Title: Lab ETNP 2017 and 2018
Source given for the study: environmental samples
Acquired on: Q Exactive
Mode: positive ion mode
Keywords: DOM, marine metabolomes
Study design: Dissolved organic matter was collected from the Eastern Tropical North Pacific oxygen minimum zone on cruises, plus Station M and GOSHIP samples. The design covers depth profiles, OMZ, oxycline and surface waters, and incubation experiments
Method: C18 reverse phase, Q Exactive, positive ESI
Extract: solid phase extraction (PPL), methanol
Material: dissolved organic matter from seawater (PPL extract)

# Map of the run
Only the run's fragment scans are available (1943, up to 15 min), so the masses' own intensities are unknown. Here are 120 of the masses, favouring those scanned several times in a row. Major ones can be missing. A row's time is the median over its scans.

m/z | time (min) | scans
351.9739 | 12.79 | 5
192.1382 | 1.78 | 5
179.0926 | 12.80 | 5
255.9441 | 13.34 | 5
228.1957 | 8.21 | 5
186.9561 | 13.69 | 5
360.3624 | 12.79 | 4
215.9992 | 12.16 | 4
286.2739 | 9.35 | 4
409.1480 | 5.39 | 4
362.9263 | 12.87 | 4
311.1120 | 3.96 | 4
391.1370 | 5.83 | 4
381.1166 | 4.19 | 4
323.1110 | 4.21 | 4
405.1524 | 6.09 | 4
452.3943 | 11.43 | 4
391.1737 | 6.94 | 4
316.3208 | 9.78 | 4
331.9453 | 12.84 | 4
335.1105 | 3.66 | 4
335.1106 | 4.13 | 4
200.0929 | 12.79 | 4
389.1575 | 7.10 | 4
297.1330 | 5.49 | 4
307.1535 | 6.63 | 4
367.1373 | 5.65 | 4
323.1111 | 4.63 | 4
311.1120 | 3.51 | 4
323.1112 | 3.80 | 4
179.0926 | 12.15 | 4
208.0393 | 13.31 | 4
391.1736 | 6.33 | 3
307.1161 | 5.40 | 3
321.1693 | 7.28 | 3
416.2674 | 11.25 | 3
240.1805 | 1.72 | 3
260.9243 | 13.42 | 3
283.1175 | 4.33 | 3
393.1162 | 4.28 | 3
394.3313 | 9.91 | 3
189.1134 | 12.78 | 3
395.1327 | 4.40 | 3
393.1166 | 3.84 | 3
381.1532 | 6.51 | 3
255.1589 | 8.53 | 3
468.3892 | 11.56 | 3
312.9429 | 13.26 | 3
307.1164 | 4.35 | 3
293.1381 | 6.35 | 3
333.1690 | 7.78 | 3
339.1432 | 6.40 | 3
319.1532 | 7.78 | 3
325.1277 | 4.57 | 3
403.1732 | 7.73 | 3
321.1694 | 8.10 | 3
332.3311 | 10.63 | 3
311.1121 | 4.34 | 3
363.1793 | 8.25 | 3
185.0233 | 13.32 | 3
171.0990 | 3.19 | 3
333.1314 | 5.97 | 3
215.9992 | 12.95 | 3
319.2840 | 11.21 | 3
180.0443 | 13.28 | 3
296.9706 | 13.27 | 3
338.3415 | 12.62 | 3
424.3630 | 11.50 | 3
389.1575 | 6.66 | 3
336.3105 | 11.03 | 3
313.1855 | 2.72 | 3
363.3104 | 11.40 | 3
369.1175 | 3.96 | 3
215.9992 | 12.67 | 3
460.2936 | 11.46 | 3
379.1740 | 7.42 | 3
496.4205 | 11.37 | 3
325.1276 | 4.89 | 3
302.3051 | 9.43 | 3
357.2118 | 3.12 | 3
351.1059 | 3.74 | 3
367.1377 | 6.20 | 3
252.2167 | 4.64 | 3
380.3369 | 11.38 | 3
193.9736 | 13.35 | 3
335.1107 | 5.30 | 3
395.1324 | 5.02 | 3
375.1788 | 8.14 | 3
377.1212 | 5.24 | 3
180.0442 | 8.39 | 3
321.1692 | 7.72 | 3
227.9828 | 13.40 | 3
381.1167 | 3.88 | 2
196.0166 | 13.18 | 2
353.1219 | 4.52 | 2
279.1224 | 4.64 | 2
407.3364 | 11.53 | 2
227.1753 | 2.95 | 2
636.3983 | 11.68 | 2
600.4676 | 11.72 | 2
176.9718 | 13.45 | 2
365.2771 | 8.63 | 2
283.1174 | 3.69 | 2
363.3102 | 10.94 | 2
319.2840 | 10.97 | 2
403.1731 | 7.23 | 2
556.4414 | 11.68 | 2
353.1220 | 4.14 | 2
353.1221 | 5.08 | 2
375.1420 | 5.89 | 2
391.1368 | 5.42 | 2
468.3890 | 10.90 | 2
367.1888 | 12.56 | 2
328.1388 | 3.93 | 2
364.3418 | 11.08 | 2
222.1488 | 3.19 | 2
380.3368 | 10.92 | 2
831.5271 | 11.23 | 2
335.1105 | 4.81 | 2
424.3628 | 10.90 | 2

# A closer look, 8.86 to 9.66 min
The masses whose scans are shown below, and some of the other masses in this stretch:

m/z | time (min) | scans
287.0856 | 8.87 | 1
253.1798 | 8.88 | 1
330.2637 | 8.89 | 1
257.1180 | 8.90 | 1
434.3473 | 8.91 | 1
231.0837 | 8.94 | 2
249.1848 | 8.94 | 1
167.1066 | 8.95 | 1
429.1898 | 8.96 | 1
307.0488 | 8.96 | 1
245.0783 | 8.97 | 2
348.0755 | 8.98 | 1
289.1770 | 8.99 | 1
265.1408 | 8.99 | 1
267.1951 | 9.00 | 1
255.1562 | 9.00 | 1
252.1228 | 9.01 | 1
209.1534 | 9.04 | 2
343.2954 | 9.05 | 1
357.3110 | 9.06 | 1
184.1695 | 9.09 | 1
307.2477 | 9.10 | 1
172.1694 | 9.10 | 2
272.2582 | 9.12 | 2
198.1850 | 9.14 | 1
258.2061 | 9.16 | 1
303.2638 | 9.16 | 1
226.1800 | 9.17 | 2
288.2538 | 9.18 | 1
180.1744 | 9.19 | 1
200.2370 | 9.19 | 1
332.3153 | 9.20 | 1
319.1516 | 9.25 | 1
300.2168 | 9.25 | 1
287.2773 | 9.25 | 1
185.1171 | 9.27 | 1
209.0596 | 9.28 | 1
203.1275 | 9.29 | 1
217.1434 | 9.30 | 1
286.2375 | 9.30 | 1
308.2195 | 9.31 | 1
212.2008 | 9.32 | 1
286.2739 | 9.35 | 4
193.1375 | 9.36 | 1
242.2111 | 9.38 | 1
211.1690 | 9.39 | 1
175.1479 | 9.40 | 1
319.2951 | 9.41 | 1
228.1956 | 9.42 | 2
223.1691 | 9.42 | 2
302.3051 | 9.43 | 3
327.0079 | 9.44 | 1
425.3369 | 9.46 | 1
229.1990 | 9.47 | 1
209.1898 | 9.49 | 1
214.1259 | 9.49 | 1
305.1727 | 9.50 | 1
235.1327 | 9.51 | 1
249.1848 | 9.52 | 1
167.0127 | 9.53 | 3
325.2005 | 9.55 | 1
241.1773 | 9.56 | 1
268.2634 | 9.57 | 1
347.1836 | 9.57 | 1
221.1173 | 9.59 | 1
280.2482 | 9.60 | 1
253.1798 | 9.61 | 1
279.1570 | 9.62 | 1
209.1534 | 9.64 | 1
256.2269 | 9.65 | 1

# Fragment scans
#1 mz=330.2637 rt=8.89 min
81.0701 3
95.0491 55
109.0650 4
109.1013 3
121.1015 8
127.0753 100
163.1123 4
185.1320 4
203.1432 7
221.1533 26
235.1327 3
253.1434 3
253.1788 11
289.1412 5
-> Tentative composition C18H36NO4+.

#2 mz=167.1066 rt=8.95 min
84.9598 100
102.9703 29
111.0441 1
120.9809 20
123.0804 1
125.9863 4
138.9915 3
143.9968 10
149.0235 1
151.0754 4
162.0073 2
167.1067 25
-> Tentative composition C10H15O2+. Some main peaks are unassigned, so the spectrum may be mixed.

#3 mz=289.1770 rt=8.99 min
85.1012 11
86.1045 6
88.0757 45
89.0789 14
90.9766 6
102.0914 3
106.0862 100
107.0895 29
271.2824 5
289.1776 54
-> Composition C16H26NaO3+; not identified further. Another ion of the same compound would help confirm this.

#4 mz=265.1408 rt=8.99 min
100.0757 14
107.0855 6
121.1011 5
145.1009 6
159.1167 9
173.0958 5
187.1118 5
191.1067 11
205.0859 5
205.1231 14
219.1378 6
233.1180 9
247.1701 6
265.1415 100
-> Likely formula C13H22O4 ([M+Na]+, ion C13H22NaO4+). Another ion of the same compound would help confirm this.

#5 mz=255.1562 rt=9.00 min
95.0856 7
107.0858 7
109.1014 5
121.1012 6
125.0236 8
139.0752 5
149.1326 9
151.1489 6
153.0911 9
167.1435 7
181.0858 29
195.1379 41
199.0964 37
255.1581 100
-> Likely formula C12H24O4 ([M+Na]+, ion C12H24NaO4+). This scan alone may not settle the call.

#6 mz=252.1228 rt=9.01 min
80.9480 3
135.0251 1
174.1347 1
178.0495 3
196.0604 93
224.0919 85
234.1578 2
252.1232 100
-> [M+H]+ of C13H17NO4, probably CCOC(=O)c1cc(C(=O)OCC)c(C)nc1C.
Structure candidates for C13H17NO4 [M+H]+, most likely first: CCOC(=O)c1cc(C(=O)OCC)c(C)nc1C 0.73; diethyl 2-ethylpyridine-3,5-dicarboxylate, CCOC(=O)c1cnc(CC)c(C(=O)OCC)c1 0.08; not listed 0.19

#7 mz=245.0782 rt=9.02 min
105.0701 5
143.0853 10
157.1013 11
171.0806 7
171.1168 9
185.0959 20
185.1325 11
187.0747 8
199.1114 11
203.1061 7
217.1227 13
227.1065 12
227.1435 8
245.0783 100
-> Composition C12H14NaO4+; not identified further. This scan alone may not settle the call.

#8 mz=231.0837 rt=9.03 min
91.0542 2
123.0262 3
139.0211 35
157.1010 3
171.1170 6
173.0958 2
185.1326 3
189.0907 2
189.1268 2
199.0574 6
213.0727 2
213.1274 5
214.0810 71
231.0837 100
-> Composition C14H15OS+; not identified further.

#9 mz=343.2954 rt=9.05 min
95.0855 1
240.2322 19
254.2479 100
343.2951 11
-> Composition C19H39N2O3+; not identified further.

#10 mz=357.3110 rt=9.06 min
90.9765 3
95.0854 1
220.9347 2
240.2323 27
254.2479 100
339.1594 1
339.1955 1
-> Likely formula C20H40N2O3 ([M+H]+, ion C20H41N2O3+).

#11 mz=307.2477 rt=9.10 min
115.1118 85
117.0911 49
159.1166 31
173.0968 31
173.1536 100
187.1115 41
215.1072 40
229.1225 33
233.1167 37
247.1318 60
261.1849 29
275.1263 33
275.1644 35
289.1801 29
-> Likely formula C16H34O5 ([M+H]+, ion C16H35O5+).

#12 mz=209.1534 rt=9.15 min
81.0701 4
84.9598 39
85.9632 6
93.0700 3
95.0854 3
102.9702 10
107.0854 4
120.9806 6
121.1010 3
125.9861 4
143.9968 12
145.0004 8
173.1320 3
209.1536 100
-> Composition C13H21O2+; not identified further. This scan alone may not settle the call.

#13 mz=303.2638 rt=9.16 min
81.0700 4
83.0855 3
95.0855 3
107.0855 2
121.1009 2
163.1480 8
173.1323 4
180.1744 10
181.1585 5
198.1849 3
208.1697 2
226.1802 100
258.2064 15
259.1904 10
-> Tentative composition C16H35N2O3+.

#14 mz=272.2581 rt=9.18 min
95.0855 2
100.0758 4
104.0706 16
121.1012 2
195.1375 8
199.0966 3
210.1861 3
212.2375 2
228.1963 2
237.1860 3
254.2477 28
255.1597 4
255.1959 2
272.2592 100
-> Likely formula C16H33NO2 ([M+H]+, ion C16H34NO2+).

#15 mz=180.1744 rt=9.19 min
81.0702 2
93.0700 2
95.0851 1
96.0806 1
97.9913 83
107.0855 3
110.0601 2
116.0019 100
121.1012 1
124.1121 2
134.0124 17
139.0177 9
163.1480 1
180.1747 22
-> Composition C12H22N+; not identified further. This scan alone may not settle the call. Some main peaks are unassigned, so the spectrum may be mixed.

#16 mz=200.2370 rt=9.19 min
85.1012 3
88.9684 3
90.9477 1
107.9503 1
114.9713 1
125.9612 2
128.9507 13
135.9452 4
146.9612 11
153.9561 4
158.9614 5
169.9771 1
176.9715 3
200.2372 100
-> Tentative composition C13H30N+. The call may need more than this one scan.

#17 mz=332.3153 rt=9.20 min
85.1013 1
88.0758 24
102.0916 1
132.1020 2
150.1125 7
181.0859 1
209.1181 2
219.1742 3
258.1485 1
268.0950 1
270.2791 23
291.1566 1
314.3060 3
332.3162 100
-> Likely formula C19H41NO3 ([M+H]+, ion C19H42NO3+). Likely class: Organonitrogen compounds.
Structure candidates, most likely first: CCCCCCCCCCCCCN(CCO)CCOCCO as [M+H]+ (in silico) 0.19; tris(2-hydroxyethyl)-tridecylazanium, CCCCCCCCCCCCC[N+](CCO)(CCO)CCO as [M]+ 0.08; not listed 0.73

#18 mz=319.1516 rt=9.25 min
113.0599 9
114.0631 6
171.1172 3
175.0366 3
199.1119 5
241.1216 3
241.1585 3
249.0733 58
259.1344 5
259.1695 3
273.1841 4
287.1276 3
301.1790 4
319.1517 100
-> Tentative composition C16H24NaO5+. This scan alone may not settle the call.

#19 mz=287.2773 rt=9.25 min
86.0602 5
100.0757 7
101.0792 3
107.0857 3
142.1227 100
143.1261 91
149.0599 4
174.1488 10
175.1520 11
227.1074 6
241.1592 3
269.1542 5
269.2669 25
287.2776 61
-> Tentative composition C17H36NO2+. What was isolated is the M+1 isotope of that ion.

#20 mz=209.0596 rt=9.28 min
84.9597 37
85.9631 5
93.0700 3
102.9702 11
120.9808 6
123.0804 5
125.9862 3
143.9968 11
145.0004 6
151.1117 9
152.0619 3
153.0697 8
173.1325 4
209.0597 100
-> Reads as calcium adduct ion (CaC8H13N2O2+).

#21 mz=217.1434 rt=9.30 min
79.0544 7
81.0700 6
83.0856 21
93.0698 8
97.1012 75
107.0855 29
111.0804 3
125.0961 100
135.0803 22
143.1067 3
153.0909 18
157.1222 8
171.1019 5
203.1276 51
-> [M+H]+ of C11H20O4, probably Dimethyl azelate, COC(=O)CCCCCCCC(=O)OC.
Structure candidates for C11H20O4 [M+H]+, most likely first: Dimethyl azelate, COC(=O)CCCCCCCC(=O)OC 0.71; 10-Methoxy-10-oxodecanoic acid, COC(=O)CCCCCCCCC(=O)O 0.04; not listed 0.25

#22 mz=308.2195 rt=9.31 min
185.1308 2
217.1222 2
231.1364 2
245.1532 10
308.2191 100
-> Composition C16H31NNaO3+; not identified further. Another ion of the same compound would help confirm this.

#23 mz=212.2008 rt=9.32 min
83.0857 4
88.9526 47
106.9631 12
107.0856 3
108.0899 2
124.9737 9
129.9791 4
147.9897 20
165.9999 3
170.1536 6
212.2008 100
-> Tentative composition C13H26NO+.

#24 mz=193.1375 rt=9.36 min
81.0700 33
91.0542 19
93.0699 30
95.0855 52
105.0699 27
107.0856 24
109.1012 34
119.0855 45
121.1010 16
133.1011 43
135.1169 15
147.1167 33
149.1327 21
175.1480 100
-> No annotation.

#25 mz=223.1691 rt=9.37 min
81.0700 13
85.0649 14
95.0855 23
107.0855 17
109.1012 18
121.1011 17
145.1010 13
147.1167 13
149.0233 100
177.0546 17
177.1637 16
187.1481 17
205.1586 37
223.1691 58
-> Composition C14H23O2+; not identified further.

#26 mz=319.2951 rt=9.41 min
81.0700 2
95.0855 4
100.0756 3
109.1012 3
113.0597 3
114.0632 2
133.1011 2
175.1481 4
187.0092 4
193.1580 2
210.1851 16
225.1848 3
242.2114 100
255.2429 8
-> Tentative composition C17H39N2O3+. Another ion of the same compound would help confirm this.

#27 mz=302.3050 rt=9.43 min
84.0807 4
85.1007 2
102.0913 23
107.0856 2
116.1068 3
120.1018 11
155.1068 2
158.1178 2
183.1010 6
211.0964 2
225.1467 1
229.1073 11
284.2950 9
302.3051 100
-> Composition C18H40NO2+; not identified further.

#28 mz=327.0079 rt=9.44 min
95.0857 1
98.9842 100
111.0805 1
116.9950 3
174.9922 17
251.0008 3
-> Tentative composition C9H19Cl3O4P+.

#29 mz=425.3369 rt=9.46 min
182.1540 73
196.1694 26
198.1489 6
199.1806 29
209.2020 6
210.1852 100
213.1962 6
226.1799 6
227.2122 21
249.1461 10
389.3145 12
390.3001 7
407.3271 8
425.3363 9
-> Likely formula C24H44N2O4 ([M+H]+, ion C24H45N2O4+).

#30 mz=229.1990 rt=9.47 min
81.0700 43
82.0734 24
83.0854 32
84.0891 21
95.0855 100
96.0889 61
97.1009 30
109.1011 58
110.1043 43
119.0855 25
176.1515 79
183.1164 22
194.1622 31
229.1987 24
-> Composition C13H26NO2+; not identified further. What was isolated is the M+1 isotope of that ion.

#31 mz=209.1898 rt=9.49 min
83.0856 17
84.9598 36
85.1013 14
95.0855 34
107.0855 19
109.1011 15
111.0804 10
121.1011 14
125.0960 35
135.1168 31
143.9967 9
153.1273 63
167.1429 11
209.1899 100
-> Composition C14H25O+; not identified further.

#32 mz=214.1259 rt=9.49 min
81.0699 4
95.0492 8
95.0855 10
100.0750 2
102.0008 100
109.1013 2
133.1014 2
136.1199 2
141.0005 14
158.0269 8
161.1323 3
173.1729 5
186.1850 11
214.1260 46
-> [M+H]+ of C11H19NOS, probably Octhilinone, CCCCCCCCn1sccc1=O.
Structure candidates for C11H19NOS [M+H]+, most likely first: Octhilinone, CCCCCCCCn1sccc1=O 0.86; not listed 0.14

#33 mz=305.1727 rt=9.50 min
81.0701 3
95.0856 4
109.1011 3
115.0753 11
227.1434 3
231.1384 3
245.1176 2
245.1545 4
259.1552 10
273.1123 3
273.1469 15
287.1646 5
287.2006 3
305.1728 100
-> Precursor loses CH4O to 273.1469. By mass alone: 115.0753 C6H11O2+, 109.1011 C8H13+, 95.0856 C7H11+, 81.0701 C6H9+.

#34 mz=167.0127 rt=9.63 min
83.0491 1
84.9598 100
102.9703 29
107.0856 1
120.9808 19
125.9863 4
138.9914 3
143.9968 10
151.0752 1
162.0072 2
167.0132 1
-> Likely inorganic or metal-containing ion.

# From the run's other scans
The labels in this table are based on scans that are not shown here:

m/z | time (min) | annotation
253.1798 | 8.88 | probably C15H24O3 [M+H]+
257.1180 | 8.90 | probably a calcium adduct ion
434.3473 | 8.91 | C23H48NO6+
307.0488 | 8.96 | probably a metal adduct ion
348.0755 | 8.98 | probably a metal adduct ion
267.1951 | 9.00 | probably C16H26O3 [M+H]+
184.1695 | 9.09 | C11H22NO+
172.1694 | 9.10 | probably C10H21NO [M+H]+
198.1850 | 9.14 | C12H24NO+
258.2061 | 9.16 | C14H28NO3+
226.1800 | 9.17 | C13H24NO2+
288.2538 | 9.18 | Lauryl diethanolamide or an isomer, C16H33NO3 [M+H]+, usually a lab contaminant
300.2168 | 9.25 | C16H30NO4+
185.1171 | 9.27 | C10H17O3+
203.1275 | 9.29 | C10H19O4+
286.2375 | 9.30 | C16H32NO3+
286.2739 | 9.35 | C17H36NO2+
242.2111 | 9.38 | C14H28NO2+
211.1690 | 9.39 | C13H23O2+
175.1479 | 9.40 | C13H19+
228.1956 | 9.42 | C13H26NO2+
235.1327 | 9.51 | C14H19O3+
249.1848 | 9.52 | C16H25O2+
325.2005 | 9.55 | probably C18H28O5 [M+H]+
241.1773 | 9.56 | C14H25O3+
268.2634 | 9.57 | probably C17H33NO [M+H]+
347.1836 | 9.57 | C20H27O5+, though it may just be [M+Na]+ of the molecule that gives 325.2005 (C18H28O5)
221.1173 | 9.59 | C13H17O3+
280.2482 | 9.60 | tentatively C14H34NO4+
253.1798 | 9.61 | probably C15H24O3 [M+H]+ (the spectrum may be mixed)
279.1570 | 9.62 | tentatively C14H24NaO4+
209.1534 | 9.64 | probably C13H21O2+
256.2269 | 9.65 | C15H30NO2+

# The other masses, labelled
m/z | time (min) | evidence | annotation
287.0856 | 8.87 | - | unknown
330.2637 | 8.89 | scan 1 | tentatively C18H36NO4+
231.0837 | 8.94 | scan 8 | C14H15OS+
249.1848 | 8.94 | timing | probably [M+H-H2O]+ of the molecule that gives 267.1951 (C16H26O3)
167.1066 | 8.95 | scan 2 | tentatively C10H15O2+ (the spectrum may be mixed)
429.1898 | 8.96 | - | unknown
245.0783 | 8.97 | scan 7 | probably C12H14NaO4+
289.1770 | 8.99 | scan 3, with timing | probably [M+Na]+ of the molecule that gives 267.1951 (C16H26O3)
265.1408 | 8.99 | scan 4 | probably C13H22O4 [M+Na]+
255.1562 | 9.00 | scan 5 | probably C12H24O4 [M+Na]+
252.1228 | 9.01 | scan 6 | likely CCOC(=O)c1cc(C(=O)OCC)c(C)nc1C, C13H17NO4 [M+H]+
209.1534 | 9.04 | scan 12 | probably C13H21O2+
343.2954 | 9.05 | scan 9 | C19H39N2O3+
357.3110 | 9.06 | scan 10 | probably C20H40N2O3 [M+H]+
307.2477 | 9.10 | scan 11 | probably C16H34O5 [M+H]+
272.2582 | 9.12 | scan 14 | probably C16H33NO2 [M+H]+
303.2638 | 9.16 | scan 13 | tentatively C16H35N2O3+
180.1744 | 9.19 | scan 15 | probably C12H22N+ (the spectrum may be mixed)
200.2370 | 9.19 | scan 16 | tentatively C13H30N+
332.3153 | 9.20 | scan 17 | probably C19H41NO3 [M+H]+
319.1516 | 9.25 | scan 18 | tentatively C16H24NaO5+
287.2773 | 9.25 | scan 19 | perhaps an isotope peak of C17H36NO2+
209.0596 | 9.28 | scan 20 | probably a calcium adduct ion
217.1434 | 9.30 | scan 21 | likely Dimethyl azelate, C11H20O4 [M+H]+
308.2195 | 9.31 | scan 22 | probably C16H31NNaO3+
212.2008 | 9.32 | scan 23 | tentatively C13H26NO+
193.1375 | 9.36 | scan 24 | unknown
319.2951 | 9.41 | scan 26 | tentatively C17H39N2O3+
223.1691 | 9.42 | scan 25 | C14H23O2+
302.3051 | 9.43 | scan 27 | C18H40NO2+
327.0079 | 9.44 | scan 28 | tentatively C9H19Cl3O4P+
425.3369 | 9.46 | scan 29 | probably C24H44N2O4 [M+H]+
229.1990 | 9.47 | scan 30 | perhaps an isotope peak of C13H26NO2+
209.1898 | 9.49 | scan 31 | C14H25O+
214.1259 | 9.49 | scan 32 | likely Octhilinone, C11H19NOS [M+H]+, usually a lab contaminant
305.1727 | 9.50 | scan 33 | unknown
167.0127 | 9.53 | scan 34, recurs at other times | probably an inorganic or metal-containing ion (perhaps background, or a peak's tail)

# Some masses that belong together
- At 9.00 min, 3 masses probably come from one molecule, C16H26O3: 267.1951 [M+H]+, 289.1770 [M+Na]+ and 249.1848 [M+H-H2O]+.